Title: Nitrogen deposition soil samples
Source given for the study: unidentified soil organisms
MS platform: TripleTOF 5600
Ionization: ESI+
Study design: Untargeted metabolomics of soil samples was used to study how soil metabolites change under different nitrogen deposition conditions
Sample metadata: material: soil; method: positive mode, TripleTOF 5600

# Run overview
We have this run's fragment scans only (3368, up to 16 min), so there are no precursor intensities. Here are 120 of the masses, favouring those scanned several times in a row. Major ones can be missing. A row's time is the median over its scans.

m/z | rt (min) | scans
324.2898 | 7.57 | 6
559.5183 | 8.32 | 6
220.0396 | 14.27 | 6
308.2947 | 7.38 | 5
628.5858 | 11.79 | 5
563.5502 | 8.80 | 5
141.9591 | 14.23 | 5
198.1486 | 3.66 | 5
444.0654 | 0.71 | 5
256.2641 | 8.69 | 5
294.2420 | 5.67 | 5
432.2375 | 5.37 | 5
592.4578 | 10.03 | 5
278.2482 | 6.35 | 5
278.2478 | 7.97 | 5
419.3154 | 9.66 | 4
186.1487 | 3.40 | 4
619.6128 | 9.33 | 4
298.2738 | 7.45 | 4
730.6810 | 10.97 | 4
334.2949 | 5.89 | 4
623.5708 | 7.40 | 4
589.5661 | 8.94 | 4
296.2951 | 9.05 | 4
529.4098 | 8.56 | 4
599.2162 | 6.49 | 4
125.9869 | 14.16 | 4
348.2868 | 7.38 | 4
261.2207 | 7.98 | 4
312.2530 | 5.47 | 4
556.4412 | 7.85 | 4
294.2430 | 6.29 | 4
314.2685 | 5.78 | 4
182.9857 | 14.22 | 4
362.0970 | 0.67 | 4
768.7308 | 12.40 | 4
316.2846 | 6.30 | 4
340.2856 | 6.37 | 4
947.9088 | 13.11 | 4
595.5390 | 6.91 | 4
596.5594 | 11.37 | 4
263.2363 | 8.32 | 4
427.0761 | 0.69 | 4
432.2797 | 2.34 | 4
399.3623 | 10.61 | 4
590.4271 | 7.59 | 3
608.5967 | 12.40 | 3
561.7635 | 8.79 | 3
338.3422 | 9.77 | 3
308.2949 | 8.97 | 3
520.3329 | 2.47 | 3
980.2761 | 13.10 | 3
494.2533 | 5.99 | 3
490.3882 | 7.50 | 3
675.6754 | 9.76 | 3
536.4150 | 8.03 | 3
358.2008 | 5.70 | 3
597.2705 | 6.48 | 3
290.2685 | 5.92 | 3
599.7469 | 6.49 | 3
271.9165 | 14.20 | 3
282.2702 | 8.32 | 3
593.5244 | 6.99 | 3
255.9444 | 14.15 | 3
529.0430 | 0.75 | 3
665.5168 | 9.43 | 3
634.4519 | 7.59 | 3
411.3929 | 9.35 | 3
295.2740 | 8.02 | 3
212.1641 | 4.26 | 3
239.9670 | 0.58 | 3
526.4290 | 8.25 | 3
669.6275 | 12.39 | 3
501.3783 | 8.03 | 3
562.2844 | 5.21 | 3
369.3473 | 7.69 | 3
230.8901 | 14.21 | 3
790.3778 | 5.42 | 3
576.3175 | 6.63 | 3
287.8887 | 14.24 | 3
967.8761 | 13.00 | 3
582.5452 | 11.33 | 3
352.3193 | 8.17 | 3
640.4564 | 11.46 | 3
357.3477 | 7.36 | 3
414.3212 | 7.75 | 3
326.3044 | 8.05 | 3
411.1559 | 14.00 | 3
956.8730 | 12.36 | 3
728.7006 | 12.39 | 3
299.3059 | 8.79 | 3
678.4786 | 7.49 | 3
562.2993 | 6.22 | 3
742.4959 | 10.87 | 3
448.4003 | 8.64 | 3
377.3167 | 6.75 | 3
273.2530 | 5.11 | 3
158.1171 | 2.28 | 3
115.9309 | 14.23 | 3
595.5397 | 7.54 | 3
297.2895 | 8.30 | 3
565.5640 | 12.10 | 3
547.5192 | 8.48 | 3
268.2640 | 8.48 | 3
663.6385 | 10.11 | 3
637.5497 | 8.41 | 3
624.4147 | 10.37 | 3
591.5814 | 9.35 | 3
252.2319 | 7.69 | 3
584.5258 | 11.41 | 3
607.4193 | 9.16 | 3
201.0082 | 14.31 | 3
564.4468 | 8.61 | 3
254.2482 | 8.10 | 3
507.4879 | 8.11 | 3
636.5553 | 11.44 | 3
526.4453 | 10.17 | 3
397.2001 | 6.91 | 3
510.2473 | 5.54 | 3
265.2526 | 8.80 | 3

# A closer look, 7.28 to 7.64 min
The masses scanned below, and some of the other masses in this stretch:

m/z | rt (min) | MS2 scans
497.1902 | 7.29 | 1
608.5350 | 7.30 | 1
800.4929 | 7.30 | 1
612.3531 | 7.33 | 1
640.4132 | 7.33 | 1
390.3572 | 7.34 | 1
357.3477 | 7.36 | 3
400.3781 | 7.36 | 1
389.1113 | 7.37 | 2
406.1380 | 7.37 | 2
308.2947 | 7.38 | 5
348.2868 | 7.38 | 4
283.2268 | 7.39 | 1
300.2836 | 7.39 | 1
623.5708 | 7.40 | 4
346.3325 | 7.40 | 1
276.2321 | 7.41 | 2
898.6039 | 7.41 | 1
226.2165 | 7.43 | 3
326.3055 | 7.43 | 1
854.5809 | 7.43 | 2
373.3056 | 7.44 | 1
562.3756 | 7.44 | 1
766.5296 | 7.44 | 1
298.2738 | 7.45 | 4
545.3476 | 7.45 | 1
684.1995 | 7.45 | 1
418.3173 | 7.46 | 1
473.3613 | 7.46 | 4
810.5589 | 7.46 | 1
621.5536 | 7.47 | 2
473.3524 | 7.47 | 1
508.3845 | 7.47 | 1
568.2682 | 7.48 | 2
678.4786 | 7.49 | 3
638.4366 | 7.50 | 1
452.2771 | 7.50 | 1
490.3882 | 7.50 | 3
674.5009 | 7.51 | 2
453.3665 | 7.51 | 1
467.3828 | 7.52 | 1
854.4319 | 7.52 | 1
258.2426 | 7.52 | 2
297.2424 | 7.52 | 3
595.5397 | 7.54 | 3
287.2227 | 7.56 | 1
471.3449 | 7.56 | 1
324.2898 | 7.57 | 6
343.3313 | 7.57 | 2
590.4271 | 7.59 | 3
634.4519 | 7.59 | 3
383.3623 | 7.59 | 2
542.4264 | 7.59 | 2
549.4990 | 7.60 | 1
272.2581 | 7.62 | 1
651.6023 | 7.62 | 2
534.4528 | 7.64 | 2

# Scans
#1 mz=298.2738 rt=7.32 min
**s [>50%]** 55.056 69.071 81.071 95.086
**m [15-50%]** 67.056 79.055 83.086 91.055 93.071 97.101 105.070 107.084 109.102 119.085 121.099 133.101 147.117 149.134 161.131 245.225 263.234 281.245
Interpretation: The ion is C18H36NO2+. Estimated probability 1.00.
Peak assignments:
245.225 = C18H29+ loss of 2 H2O + NH3
149.134 = C11H17+
147.117 = C11H15+
133.101 = C10H13+
119.085 = C9H11+
109.102 = C8H13+
105.070 = C8H9+
97.101 = C7H13+
95.086 = C7H11+
93.071 = C7H9+
91.055 = C7H7+
83.086 = C6H11+
81.071 = C6H9+
79.055 = C6H7+
69.071 = C5H9+
67.056 = C5H7+

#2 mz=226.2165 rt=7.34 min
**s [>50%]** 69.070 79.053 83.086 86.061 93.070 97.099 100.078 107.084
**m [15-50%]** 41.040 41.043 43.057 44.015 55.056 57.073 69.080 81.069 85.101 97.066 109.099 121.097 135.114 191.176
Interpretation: Ion C14H28NO+, likely [M+H]+ of C14H27NO; structure open. This scan alone may not settle the call. Estimated probability 0.83.
Peak assignments:
97.066 = C6H9O+
93.070 = C7H9+
86.061 = C4H8NO+
85.101 = C6H13+
83.086 = C6H11+
81.069 = C6H9+
79.053 = C6H7+
69.070 = C5H9+
41.040 = C3H5+

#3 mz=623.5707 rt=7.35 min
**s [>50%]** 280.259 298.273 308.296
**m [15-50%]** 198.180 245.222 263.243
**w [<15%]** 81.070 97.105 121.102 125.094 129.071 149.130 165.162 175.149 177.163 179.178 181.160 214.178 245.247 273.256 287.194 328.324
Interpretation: Small ions: 121.102 C9H13+, 81.070 C6H9+.

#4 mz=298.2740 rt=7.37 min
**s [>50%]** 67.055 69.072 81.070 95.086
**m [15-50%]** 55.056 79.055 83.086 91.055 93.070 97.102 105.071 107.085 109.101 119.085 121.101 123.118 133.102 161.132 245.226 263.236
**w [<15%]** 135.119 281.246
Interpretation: The ion is C18H36NO2+. Estimated probability 1.00.
Peak assignments:
281.246 = C18H33O2+ loss of NH3
263.236 = C18H31O+ loss of H2O + NH3
245.226 = C18H29+ loss of 2 H2O + NH3
161.132 = C12H17+
133.102 = C10H13+
123.118 = C9H15+
121.101 = C9H13+
119.085 = C9H11+
109.101 = C8H13+
107.085 = C8H11+
105.071 = C8H9+
97.102 = C7H13+
95.086 = C7H11+
93.070 = C7H9+
91.055 = C7H7+
83.086 = C6H11+
81.070 = C6H9+
79.055 = C6H7+
67.055 = C5H7+

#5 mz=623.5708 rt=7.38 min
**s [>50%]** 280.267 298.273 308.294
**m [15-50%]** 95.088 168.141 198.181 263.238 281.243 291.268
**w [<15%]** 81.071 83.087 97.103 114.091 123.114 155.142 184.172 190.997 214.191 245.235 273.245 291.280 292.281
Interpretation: Small ions: 81.071 C6H9+.

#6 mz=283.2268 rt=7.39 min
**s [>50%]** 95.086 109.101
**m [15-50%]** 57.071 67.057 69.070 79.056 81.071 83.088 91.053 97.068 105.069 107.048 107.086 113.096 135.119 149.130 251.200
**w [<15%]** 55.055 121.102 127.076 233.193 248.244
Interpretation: The ion is C17H31O3+. Estimated probability 0.99.
Peak assignments:
251.200 = C16H27O2+ loss of CH4O
127.076 = C7H11O2+
121.102 = C9H13+
113.096 = C7H13O+
109.101 = C8H13+
107.086 = C8H11+
105.069 = C8H9+
95.086 = C7H11+
81.071 = C6H9+
79.056 = C6H7+
69.070 = C5H9+
57.071 = C4H9+
55.055 = C4H7+

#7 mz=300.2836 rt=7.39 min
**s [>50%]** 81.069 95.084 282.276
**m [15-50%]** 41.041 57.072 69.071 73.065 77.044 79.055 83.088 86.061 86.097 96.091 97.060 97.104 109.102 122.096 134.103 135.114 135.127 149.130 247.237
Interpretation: Small ions: 86.097 C5H12N+, 86.061 C4H8NO+, 79.055 C6H7+, 69.071 C5H9+. Often a marker: 86.097 (leucine or isoleucine immonium); isomers are possible.

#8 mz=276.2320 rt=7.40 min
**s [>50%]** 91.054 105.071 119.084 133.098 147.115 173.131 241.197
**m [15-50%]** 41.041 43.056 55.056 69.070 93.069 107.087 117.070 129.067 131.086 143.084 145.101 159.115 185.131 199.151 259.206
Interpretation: Best ion formula, uncertain: C18H30NO+. This scan alone may not settle the call.

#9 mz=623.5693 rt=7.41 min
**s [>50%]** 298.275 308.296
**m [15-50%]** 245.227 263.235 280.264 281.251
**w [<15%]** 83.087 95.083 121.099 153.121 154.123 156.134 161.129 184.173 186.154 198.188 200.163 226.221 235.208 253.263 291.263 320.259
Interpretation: Tentative formulas, best first: C38H75N2O4+ 0.26.

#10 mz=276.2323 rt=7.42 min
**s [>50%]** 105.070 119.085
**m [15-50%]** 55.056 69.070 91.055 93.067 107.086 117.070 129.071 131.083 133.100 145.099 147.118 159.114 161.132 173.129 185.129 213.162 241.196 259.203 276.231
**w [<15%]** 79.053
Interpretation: Best ion formula, uncertain: C18H30NO+. Estimated probability 0.78.
Peak assignments:
276.231 = C18H30NO+ precursor
241.196 = C18H25+ loss of H2O + NH3
161.132 = C12H17+
129.071 = C10H9+
119.085 = C9H11+
117.070 = C9H9+
107.086 = C8H11+
105.070 = C8H9+
91.055 = C7H7+
79.053 = C6H7+
69.070 = C5H9+

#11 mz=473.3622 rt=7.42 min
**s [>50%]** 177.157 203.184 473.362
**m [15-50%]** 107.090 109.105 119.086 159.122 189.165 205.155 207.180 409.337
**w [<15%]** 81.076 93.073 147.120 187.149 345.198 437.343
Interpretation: The ion is C30H49O4+. Much of the strong signal is not assigned to this ion.

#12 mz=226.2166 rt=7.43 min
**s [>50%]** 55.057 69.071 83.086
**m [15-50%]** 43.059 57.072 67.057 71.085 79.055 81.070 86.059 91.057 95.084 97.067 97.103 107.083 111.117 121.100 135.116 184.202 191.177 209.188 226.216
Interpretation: The ion is C14H28NO+. This scan alone may not settle the call.

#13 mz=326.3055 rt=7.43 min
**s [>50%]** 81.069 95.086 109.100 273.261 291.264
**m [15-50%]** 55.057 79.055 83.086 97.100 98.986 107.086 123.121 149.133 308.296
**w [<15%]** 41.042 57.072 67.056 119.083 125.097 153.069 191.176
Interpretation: The ion is C20H40NO2+.

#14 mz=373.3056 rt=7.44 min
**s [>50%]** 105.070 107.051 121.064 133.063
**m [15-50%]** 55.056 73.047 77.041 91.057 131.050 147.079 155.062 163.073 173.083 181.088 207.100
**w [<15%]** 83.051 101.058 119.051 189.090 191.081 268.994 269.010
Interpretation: Small ions: 105.070 C8H9+.

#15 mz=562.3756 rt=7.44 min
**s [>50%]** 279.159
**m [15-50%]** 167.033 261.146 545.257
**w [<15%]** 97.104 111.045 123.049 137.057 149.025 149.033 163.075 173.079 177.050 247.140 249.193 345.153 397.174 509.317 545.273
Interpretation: Best ion formula, uncertain: C32H52NO7+. Another ion of the same compound would help confirm this. Estimated probability 0.73.
Peak assignments:
279.159 = C16H23O4+
167.033 = C8H7O4+
163.075 = C10H11O2+

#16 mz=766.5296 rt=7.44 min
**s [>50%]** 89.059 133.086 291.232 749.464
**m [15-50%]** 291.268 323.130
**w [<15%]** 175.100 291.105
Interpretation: Best ion formula, uncertain: C39H76NO13+. Estimated probability 0.63.
Peak assignments:
323.130 = C20H19O4+
291.268 = C20H35O+
291.232 = C19H31O2+
133.086 = C6H13O3+
89.059 = C4H9O2+

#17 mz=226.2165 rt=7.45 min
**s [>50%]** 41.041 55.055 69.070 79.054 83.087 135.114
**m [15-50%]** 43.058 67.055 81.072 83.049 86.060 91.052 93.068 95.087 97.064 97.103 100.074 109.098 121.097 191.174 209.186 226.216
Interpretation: The ion is C14H28NO+. This scan alone may not settle the call.

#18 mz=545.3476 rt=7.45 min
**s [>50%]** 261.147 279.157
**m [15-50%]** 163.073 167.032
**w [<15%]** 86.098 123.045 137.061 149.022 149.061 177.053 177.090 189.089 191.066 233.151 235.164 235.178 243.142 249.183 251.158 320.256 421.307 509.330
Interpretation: Best ion formula, uncertain: C32H49O7+. Another ion of the same compound would help confirm this. Estimated probability 0.84.
Peak assignments:
509.330 = C32H45O5+ loss of 2 H2O
279.157 = C16H23O4+
261.147 = C16H21O3+
249.183 = C16H25O2+
177.090 = C11H13O2+
149.061 = C9H9O2+
123.045 = C7H7O2+

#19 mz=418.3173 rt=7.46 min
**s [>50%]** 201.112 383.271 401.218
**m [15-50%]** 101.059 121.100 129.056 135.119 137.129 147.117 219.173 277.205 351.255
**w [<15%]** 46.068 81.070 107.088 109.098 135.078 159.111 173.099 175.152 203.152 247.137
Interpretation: Best ion formula, uncertain: C22H44NO6+. This scan alone may not settle the call. Much of the strong signal is not assigned to this ion.

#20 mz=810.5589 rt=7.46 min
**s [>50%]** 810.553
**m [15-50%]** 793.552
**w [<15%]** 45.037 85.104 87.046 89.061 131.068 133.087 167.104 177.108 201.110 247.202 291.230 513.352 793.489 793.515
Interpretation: Best ion formula, uncertain: C41H80NO14+. This scan alone may not settle the call. Estimated probability 0.78.
Peak assignments:
810.553 = C41H80NO14+ precursor
291.230 = C19H31O2+
133.087 = C6H13O3+
89.061 = C4H9O2+

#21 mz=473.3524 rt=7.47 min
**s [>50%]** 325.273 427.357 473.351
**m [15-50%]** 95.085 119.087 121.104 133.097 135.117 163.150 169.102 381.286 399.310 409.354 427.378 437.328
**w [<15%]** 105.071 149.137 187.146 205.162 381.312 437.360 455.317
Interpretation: Small ions: 169.102 C13H13+, 135.117 C10H15+, 133.097 C5H13N2O2+, 105.071 C8H9+.

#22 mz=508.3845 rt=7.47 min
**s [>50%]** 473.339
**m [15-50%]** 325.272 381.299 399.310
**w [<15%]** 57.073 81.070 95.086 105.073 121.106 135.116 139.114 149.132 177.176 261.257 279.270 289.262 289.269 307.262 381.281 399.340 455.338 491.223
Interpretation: Ion C26H54NO8+, likely [M+NH4]+ of C26H50O8; structure open.

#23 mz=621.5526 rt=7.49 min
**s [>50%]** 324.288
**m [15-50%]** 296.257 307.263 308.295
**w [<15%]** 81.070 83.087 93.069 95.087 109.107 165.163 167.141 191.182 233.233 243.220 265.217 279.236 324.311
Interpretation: Best ion formula, uncertain: C38H73N2O4+. Estimated probability 0.61.
Peak assignments:
324.288 = C20H38NO2+
308.295 = C20H38NO+
307.263 = C20H35O2+
296.257 = C18H34NO2+
95.087 = C7H11+
93.069 = C7H9+

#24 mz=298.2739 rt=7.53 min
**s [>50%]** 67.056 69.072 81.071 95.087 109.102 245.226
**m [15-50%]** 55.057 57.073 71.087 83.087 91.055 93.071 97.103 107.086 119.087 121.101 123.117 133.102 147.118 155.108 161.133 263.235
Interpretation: The ion is C18H36NO2+. Estimated probability 1.00.
Peak assignments:
245.226 = C18H29+ loss of 2 H2O + NH3
161.133 = C12H17+
155.108 = C9H15O2+
147.118 = C11H15+
133.102 = C10H13+
123.117 = C9H15+
121.101 = C9H13+
109.102 = C8H13+
107.086 = C8H11+
97.103 = C7H13+
95.087 = C7H11+
93.071 = C7H9+
91.055 = C7H7+
81.071 = C6H9+

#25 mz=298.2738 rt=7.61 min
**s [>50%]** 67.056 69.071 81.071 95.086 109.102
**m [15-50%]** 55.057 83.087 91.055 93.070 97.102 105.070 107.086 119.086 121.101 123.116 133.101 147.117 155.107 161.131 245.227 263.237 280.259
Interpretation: The ion is C18H36NO2+. Estimated probability 1.00.
Peak assignments:
263.237 = C18H31O+ loss of H2O + NH3
245.227 = C18H29+ loss of 2 H2O + NH3
155.107 = C9H15O2+
147.117 = C11H15+
133.101 = C10H13+
123.116 = C9H15+
121.101 = C9H13+
119.086 = C9H11+
109.102 = C8H13+
107.086 = C8H11+
105.070 = C8H9+
97.102 = C7H13+
95.086 = C7H11+
93.070 = C7H9+
91.055 = C7H7+
83.087 = C6H11+
81.071 = C6H9+
69.071 = C5H9+

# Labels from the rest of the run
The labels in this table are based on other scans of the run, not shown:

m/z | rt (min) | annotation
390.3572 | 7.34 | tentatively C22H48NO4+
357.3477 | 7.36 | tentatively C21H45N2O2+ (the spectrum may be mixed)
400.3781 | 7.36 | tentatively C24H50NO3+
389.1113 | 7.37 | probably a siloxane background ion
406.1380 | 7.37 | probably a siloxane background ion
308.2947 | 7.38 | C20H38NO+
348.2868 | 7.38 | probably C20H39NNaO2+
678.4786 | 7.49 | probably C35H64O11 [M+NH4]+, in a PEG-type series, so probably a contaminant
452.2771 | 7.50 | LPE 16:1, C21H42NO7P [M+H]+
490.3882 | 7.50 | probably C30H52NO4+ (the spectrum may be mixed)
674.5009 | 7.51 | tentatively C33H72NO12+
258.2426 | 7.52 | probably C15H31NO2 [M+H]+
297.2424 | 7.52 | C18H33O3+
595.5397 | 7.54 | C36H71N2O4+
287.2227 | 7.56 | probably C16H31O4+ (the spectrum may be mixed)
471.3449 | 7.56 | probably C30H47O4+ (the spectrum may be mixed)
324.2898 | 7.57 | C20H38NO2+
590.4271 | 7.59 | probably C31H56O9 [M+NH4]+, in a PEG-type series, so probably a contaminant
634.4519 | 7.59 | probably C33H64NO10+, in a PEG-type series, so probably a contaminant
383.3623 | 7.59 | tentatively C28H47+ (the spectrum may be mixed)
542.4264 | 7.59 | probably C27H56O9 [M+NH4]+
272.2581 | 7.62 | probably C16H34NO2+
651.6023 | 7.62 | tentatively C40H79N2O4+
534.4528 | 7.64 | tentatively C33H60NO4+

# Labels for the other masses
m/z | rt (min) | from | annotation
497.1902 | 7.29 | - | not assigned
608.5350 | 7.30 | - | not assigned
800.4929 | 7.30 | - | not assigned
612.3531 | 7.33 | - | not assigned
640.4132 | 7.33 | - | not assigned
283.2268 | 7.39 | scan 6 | C17H31O3+
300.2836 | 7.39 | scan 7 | not assigned
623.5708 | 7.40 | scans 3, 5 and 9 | not assigned
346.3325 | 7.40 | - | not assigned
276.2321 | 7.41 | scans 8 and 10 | tentatively C18H30NO+
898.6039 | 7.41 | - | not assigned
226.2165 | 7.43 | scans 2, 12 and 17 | probably C14H27NO [M+H]+
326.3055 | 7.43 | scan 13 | probably C20H40NO2+
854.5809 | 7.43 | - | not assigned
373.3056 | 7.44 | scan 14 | not assigned
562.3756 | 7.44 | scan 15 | tentatively C32H52NO7+
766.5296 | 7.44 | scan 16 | tentatively C39H76NO13+
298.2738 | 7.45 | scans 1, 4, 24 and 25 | C18H36NO2+
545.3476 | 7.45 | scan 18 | tentatively C32H49O7+
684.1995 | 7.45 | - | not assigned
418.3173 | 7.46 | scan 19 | tentatively C22H44NO6+ (the spectrum may be mixed)
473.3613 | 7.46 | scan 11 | probably C30H49O4+ (the spectrum may be mixed)
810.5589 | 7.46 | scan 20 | tentatively C41H80NO14+
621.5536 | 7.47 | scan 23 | tentatively C38H73N2O4+
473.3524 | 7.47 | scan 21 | not assigned
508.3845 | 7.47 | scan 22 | probably C26H50O8 [M+NH4]+
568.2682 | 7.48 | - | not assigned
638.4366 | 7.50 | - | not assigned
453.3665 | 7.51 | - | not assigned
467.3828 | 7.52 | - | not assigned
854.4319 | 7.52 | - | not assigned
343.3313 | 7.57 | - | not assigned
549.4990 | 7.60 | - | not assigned